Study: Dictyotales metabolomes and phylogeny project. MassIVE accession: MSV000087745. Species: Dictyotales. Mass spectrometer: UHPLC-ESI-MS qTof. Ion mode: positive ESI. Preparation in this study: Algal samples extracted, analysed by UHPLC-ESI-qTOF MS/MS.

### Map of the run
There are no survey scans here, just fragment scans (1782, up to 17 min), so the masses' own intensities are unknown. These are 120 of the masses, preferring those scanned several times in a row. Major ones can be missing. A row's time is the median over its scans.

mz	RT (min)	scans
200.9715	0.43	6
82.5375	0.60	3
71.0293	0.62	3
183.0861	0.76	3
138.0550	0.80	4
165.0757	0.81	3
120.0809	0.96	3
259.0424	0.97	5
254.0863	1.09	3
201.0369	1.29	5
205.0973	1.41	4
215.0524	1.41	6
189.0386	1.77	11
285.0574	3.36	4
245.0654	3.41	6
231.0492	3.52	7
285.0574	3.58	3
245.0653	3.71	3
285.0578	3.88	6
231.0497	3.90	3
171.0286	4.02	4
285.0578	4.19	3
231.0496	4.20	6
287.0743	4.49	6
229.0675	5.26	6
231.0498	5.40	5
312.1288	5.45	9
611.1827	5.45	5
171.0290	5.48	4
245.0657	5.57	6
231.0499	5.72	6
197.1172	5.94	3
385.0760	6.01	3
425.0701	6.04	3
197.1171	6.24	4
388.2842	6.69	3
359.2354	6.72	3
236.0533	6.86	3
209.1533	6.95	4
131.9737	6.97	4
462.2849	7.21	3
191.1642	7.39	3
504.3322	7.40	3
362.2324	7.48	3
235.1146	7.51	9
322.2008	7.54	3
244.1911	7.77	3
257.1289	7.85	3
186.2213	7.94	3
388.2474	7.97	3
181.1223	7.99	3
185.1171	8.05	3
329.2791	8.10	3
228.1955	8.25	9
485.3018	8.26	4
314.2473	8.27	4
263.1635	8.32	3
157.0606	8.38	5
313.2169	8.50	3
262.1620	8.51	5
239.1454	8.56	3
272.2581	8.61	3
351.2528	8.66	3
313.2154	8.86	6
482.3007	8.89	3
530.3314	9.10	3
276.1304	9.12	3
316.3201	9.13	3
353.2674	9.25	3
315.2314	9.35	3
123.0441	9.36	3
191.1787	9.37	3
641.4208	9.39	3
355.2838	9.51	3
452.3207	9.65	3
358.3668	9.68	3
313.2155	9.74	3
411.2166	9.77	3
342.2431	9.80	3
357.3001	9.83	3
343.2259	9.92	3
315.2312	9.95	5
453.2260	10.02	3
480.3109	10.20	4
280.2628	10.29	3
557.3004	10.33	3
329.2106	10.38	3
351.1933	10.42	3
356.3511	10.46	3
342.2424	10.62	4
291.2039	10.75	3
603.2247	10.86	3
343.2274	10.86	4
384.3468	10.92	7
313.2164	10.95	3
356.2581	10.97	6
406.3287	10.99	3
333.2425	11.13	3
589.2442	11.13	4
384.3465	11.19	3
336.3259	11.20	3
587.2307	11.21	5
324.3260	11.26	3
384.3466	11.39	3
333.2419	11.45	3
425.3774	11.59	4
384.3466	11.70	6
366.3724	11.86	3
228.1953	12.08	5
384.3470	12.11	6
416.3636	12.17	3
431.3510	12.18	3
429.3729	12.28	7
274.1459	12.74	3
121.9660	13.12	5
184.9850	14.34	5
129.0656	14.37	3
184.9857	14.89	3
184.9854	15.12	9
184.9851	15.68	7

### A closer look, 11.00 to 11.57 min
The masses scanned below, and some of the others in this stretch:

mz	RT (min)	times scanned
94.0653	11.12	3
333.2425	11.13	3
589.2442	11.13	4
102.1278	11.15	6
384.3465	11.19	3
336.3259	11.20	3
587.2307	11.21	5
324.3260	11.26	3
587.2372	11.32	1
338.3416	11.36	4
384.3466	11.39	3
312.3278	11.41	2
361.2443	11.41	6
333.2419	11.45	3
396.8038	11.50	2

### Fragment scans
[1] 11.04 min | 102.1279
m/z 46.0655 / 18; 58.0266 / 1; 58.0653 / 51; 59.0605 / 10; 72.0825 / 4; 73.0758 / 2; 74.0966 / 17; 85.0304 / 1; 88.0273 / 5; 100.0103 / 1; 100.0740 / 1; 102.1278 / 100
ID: [M+H]+ of C6H15N, probably Triethylamine, CCN(CC)CC. Likely class: Organonitrogen compounds.
Peaks: m/z 46.0655 C2H8N+; m/z 58.0653 C3H8N+; m/z 74.0966 C4H12N+; m/z 102.1278 C6H16N+ (precursor)
Possible structures for C6H15N [M+H]+ (probability): Triethylamine, CCN(CC)CC (0.82); not listed (0.18)

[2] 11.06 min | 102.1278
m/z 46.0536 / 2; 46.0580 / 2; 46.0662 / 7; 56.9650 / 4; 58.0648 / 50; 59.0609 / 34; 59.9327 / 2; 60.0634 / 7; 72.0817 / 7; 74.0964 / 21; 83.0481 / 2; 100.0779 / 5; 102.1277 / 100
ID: Tentatively Triethylamine, CCN(CC)CC (C6H15N, [M+H]+). Likely class: Organonitrogen compounds. A better scan would help confirm this.
Peaks: m/z 58.0648 C3H8N+; m/z 72.0817 C4H10N+; m/z 74.0964 C4H12N+; m/z 102.1277 C6H16N+ (precursor)
Possible structures for C6H15N [M+H]+ (probability): Triethylamine, CCN(CC)CC (0.61); not listed (0.39)

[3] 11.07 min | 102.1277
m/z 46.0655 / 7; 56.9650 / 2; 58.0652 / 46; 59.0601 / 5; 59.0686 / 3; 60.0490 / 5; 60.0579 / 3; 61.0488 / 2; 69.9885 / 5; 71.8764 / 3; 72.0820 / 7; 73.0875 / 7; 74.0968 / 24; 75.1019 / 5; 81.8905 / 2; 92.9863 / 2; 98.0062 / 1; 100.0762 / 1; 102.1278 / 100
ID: Tentatively Triethylamine, CCN(CC)CC (C6H15N, [M+H]+). A better scan would help confirm this.
Peaks: m/z 46.0655 C2H8N+; m/z 58.0652 C3H8N+; m/z 74.0968 C4H12N+; m/z 102.1278 C6H16N+ (precursor)
Possible structures for C6H15N [M+H]+ (probability): Triethylamine, CCN(CC)CC (0.61); not listed (0.39)

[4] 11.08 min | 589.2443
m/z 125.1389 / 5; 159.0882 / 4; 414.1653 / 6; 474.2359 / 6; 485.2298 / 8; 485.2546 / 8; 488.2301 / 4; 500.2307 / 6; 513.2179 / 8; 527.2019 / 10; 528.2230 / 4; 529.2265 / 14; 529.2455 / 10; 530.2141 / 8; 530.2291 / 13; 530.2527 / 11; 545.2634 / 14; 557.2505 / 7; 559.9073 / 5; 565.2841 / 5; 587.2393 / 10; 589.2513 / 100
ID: Precursor loses C2H4O2 to 529.2265. Formula: undetermined. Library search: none.

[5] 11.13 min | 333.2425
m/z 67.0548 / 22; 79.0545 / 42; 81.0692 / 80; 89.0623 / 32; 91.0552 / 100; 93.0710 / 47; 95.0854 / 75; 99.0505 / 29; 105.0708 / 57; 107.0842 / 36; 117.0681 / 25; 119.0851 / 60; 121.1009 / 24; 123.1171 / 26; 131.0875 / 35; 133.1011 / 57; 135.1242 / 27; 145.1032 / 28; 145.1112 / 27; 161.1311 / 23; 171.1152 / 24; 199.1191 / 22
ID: By mass alone: 133.1011 C10H13+, 123.1171 C9H15+, 121.1009 C9H13+, 119.0851 C9H11+, 95.0854 C7H11+, 81.0692 C6H9+, 79.0545 C6H7+, 67.0548 C5H7+. Formula: undetermined. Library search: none.

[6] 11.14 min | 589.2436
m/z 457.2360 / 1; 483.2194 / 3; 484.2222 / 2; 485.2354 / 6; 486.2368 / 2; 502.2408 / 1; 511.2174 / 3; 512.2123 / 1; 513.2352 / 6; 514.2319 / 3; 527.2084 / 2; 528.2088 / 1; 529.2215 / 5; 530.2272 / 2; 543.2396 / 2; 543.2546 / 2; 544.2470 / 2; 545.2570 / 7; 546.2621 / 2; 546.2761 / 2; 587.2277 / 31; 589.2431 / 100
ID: Ion formula probably C35H33N4O5+.

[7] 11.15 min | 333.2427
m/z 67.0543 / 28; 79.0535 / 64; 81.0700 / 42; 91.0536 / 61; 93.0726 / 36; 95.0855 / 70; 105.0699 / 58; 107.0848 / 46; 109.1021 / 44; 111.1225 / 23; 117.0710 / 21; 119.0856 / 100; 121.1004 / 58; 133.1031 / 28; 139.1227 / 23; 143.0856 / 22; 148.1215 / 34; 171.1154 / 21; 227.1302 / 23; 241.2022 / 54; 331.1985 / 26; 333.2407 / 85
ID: Composition C21H33O3+; not identified further.

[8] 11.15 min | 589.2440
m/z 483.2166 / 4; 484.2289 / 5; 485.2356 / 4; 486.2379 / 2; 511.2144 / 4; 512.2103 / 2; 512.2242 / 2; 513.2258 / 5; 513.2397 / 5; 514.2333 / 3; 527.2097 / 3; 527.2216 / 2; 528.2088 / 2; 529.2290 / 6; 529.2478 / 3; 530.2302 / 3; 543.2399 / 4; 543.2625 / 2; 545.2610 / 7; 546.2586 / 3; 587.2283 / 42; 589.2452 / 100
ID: Ion formula probably C35H33N4O5+.

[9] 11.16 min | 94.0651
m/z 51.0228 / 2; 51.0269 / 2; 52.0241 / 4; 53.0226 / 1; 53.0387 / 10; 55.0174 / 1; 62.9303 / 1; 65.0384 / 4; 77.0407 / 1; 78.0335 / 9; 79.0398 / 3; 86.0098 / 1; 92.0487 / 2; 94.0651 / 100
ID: Composition C6H8N+; not identified further.
Peaks: m/z 51.0228 C4H3+; m/z 53.0387 C4H5+; m/z 65.0384 C5H5+; m/z 78.0335 C5H4N+; m/z 94.0651 C6H8N+ (precursor)

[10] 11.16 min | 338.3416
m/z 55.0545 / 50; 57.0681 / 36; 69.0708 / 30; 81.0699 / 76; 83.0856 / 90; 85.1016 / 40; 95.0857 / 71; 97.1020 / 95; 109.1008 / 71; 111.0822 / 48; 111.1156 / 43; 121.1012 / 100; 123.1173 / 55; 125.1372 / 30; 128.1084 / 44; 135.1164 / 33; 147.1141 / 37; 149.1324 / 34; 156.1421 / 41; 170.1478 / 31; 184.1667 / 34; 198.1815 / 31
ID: By mass alone: 135.1164 C10H15+, 123.1173 C9H15+, 121.1012 C9H13+, 109.1008 C8H13+, 97.1020 C7H13+, 95.0857 C7H11+, 85.1016 C6H13+, 83.0856 C6H11+, 81.0699 C6H9+, 55.0545 C4H7+. Tentative formulas, best first: C22H44NO+ 0.41. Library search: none.

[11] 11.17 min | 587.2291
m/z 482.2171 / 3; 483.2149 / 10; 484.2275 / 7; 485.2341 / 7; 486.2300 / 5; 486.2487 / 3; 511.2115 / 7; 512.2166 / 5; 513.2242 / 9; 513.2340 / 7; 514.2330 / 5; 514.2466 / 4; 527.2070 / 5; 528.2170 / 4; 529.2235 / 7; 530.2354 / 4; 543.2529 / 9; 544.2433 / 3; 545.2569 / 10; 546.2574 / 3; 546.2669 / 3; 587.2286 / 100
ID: Ion formula probably C25H40NaO14+. A better scan would help confirm this.

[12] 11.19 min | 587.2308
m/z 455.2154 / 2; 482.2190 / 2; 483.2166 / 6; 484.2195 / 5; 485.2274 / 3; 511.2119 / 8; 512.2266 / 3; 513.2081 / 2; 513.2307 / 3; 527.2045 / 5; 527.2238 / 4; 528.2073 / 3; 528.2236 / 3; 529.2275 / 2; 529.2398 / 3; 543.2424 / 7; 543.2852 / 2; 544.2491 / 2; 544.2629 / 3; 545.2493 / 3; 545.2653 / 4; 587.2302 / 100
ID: Ion formula probably C25H40NaO14+. A better scan would help confirm this.

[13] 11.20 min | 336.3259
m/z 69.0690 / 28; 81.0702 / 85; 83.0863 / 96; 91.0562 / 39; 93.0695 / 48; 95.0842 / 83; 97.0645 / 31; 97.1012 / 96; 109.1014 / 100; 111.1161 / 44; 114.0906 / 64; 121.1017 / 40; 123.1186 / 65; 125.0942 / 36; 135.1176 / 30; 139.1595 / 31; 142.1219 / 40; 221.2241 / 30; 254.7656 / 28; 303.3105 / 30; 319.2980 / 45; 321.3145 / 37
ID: A weak lead: FA 22:2 amide, C22H41NO, [M+H]+.
Peaks: m/z 69.0690 C5H9+; m/z 81.0702 C6H9+; m/z 83.0863 C6H11+; m/z 93.0695 C7H9+; m/z 97.0645 C6H9O+; m/z 97.1012 C7H13+; m/z 109.1014 C8H13+; m/z 111.1161 C8H15+; m/z 114.0906 C6H12NO+; m/z 121.1017 C9H13+; m/z 135.1176 C10H15+; m/z 142.1219 C8H16NO+; m/z 319.2980 C22H39O+

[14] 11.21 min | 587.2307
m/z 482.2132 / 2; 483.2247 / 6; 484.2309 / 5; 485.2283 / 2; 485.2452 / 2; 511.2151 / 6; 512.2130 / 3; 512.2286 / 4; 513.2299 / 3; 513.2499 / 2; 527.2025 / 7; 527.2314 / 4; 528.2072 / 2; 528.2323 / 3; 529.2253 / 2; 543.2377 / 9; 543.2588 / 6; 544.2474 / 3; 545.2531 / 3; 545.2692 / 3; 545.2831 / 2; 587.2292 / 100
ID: Ion formula probably C25H40NaO14+. A better scan would help confirm this.

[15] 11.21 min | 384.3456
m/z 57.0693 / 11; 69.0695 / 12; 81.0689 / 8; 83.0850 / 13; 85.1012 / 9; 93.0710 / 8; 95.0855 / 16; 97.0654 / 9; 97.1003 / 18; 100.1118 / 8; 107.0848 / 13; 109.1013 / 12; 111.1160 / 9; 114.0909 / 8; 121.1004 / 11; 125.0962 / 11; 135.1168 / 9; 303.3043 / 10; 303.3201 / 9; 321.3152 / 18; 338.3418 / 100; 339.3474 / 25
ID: Ion C23H46NO3+, likely [M+H]+ of C23H45NO3; structure open.
Peaks: m/z 57.0693 C4H9+; m/z 69.0695 C5H9+; m/z 81.0689 C6H9+; m/z 83.0850 C6H11+; m/z 85.1012 C6H13+; m/z 95.0855 C7H11+; m/z 97.0654 C6H9O+; m/z 97.1003 C7H13+; m/z 100.1118 C6H14N+; m/z 107.0848 C8H11+; m/z 109.1013 C8H13+; m/z 111.1160 C8H15+; m/z 114.0909 C6H12NO+; m/z 121.1004 C9H13+; m/z 125.0962 C8H13O+; m/z 135.1168 C10H15+; m/z 303.3043 C22H39+; m/z 321.3152 C22H41O+; m/z 338.3418 C22H44NO+

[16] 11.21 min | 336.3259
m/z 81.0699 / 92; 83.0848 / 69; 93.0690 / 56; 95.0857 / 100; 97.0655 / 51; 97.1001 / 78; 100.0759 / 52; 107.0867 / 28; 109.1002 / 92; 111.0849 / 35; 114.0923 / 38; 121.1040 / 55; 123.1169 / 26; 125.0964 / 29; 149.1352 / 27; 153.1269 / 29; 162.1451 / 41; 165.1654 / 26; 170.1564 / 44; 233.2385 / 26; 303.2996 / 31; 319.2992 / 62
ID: A weak lead: FA 22:2 amide, C22H41NO, [M+H]+.
Peaks: m/z 81.0699 C6H9+; m/z 83.0848 C6H11+; m/z 93.0690 C7H9+; m/z 95.0857 C7H11+; m/z 97.0655 C6H9O+; m/z 100.0759 C5H10NO+; m/z 109.1002 C8H13+; m/z 114.0923 C6H12NO+; m/z 123.1169 C9H15+; m/z 125.0964 C8H13O+; m/z 153.1269 C10H17O+; m/z 319.2992 C22H39O+

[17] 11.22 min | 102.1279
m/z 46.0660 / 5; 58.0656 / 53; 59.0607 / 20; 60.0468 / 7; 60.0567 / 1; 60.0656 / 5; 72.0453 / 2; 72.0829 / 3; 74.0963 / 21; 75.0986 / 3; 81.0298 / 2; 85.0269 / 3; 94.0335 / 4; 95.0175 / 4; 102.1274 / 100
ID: Tentatively Triethylamine, CCN(CC)CC (C6H15N, [M+H]+). Likely class: Organonitrogen compounds. A better scan would help confirm this.
Peaks: m/z 46.0660 C2H8N+; m/z 58.0656 C3H8N+; m/z 74.0963 C4H12N+; m/z 102.1274 C6H16N+ (precursor)
Possible structures for C6H15N [M+H]+ (probability): Triethylamine, CCN(CC)CC (0.59); not listed (0.41)

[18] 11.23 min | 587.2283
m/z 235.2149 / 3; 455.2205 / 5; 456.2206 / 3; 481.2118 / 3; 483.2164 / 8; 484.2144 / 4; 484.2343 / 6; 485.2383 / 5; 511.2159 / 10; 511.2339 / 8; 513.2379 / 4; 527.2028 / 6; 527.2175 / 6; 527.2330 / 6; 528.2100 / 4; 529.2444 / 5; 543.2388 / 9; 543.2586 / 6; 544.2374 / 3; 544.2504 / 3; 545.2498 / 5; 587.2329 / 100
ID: Ion formula probably C25H40NaO14+. A better scan would help confirm this.

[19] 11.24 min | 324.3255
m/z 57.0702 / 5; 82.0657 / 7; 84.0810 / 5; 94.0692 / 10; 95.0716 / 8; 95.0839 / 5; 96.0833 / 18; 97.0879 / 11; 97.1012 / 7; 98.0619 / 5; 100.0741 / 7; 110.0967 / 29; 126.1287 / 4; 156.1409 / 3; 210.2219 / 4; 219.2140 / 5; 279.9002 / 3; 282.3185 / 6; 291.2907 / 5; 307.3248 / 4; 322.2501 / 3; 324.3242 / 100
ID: Ion formula probably C21H42NO+.
Peaks: m/z 57.0702 C4H9+; m/z 82.0657 C5H8N+; m/z 84.0810 C5H10N+; m/z 97.1012 C7H13+; m/z 110.0967 C7H12N+; m/z 126.1287 C8H16N+; m/z 210.2219 C14H28N+; m/z 324.3242 C21H42NO+ (precursor)

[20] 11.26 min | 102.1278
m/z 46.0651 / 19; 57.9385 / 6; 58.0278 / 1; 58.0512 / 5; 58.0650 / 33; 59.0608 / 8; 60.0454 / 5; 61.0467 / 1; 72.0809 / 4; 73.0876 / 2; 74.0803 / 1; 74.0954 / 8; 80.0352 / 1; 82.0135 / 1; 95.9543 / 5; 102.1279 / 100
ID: Tentatively Triethylamine, CCN(CC)CC (C6H15N, [M+H]+). A better scan would help confirm this.
Peaks: m/z 46.0651 C2H8N+; m/z 58.0650 C3H8N+; m/z 72.0809 C4H10N+; m/z 74.0954 C4H12N+; m/z 102.1279 C6H16N+ (precursor)
Possible structures for C6H15N [M+H]+ (probability): Triethylamine, CCN(CC)CC (0.57); not listed (0.43)

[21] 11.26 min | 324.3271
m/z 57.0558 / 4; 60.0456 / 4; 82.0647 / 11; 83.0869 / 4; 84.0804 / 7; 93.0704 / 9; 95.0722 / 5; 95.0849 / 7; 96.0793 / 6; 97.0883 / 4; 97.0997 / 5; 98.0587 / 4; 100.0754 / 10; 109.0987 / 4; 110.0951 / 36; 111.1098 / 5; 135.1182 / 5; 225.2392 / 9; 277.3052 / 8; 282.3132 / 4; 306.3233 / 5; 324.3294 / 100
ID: By mass alone: 95.0849 C7H11+, 93.0704 C7H9+, 84.0804 C5H10N+, 82.0647 C5H8N+. Possible markers: 84.0804 (lysine or pipecolate immonium). Formula: undetermined. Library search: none.

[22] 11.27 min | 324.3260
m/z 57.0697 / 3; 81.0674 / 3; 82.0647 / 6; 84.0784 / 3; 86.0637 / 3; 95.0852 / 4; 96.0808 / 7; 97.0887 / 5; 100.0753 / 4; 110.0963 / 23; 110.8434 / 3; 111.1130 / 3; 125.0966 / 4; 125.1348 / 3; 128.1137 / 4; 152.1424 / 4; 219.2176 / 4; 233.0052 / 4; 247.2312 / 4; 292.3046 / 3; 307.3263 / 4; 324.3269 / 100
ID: Ion formula probably C21H42NO+.
Peaks: m/z 57.0697 C4H9+; m/z 82.0647 C5H8N+; m/z 95.0852 C7H11+; m/z 96.0808 C6H10N+; m/z 100.0753 C5H10NO+; m/z 110.0963 C7H12N+; m/z 125.0966 C8H13O+; m/z 152.1424 C10H18N+; m/z 324.3269 C21H42NO+ (precursor)
Possible structures for C21H41NO [M+H]+ (probability): N-methoxy-3,7,11,15-tetramethylhexadec-2-en-1-imine, CON=CC=C(C)CCCC(C)CCCC(C)CCCC(C)C (0.20); not listed (0.80)

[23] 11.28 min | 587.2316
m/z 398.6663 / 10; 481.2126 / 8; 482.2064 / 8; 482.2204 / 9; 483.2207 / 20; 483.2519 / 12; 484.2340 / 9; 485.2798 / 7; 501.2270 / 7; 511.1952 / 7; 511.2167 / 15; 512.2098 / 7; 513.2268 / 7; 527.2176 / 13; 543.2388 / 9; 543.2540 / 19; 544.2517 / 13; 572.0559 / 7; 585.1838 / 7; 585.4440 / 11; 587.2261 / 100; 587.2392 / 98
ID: Ion formula probably C25H40NaO14+. A better scan would help confirm this.

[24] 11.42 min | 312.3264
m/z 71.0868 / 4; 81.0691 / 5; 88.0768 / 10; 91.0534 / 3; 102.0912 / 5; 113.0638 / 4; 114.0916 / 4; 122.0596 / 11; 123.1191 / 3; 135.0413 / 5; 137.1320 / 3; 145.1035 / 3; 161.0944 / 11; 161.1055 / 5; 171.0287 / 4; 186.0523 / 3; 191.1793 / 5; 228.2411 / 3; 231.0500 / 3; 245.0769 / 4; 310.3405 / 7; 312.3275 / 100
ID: Ion formula probably C20H42NO+. A better scan would help confirm this.

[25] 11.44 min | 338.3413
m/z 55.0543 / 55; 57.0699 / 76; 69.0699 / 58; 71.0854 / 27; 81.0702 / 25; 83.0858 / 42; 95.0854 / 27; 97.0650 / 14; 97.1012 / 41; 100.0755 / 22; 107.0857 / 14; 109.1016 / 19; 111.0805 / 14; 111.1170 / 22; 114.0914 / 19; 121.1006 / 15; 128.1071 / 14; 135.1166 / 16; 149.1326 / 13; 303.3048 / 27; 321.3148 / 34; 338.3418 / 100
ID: Composition C22H44NO+; not identified further.
Peaks: m/z 55.0543 C4H7+; m/z 57.0699 C4H9+; m/z 69.0699 C5H9+; m/z 71.0854 C5H11+; m/z 81.0702 C6H9+; m/z 83.0858 C6H11+; m/z 95.0854 C7H11+; m/z 97.0650 C6H9O+; m/z 97.1012 C7H13+; m/z 100.0755 C5H10NO+; m/z 107.0857 C8H11+; m/z 109.1016 C8H13+; m/z 111.0805 C7H11O+; m/z 111.1170 C8H15+; m/z 114.0914 C6H12NO+; m/z 121.1006 C9H13+; m/z 128.1071 C7H14NO+; m/z 135.1166 C10H15+; m/z 149.1326 C11H17+; m/z 303.3048 C22H39+; m/z 321.3148 C22H41O+; m/z 338.3418 C22H44NO+ (precursor)

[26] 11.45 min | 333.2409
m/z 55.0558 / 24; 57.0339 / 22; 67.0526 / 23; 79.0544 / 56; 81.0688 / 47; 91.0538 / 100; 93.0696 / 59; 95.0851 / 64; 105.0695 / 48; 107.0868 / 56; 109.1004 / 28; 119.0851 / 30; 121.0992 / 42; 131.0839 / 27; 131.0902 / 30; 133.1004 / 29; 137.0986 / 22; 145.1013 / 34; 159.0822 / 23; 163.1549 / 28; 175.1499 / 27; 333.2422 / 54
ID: Composition C21H33O3+; not identified further.

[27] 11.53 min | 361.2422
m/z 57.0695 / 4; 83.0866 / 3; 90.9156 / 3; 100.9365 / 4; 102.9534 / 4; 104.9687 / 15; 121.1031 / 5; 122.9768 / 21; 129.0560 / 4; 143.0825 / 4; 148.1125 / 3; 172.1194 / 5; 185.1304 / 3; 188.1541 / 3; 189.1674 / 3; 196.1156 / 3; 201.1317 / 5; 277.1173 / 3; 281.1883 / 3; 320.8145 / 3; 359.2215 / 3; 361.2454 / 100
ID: By mass alone: 148.1125 C10H14N+, 57.0695 C4H9+. Formula: undetermined. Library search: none.

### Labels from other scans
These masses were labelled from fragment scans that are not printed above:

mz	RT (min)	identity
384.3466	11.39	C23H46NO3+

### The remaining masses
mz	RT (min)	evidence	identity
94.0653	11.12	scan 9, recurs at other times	C6H8N+ (perhaps background, or a peak's tail)
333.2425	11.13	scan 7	probably C21H33O3+
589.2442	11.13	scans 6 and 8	tentatively C35H33N4O5+
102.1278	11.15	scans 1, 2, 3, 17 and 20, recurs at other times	likely Triethylamine, C6H15N [M+H]+, usually a lab contaminant (perhaps background, or a peak's tail)
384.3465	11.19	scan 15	probably C23H45NO3 [M+H]+
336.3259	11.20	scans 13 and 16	tentatively FA 22:2 amide, C22H41NO [M+H]+, usually a lab contaminant
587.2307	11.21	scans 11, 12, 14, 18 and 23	tentatively C25H40NaO14+
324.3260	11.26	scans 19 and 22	tentatively C21H42NO+
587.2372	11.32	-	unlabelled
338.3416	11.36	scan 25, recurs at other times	C22H44NO+ (perhaps background, or a peak's tail)
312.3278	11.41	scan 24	tentatively C20H42NO+
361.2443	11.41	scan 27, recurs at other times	unlabelled (perhaps background, or a peak's tail)
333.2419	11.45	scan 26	probably C21H33O3+
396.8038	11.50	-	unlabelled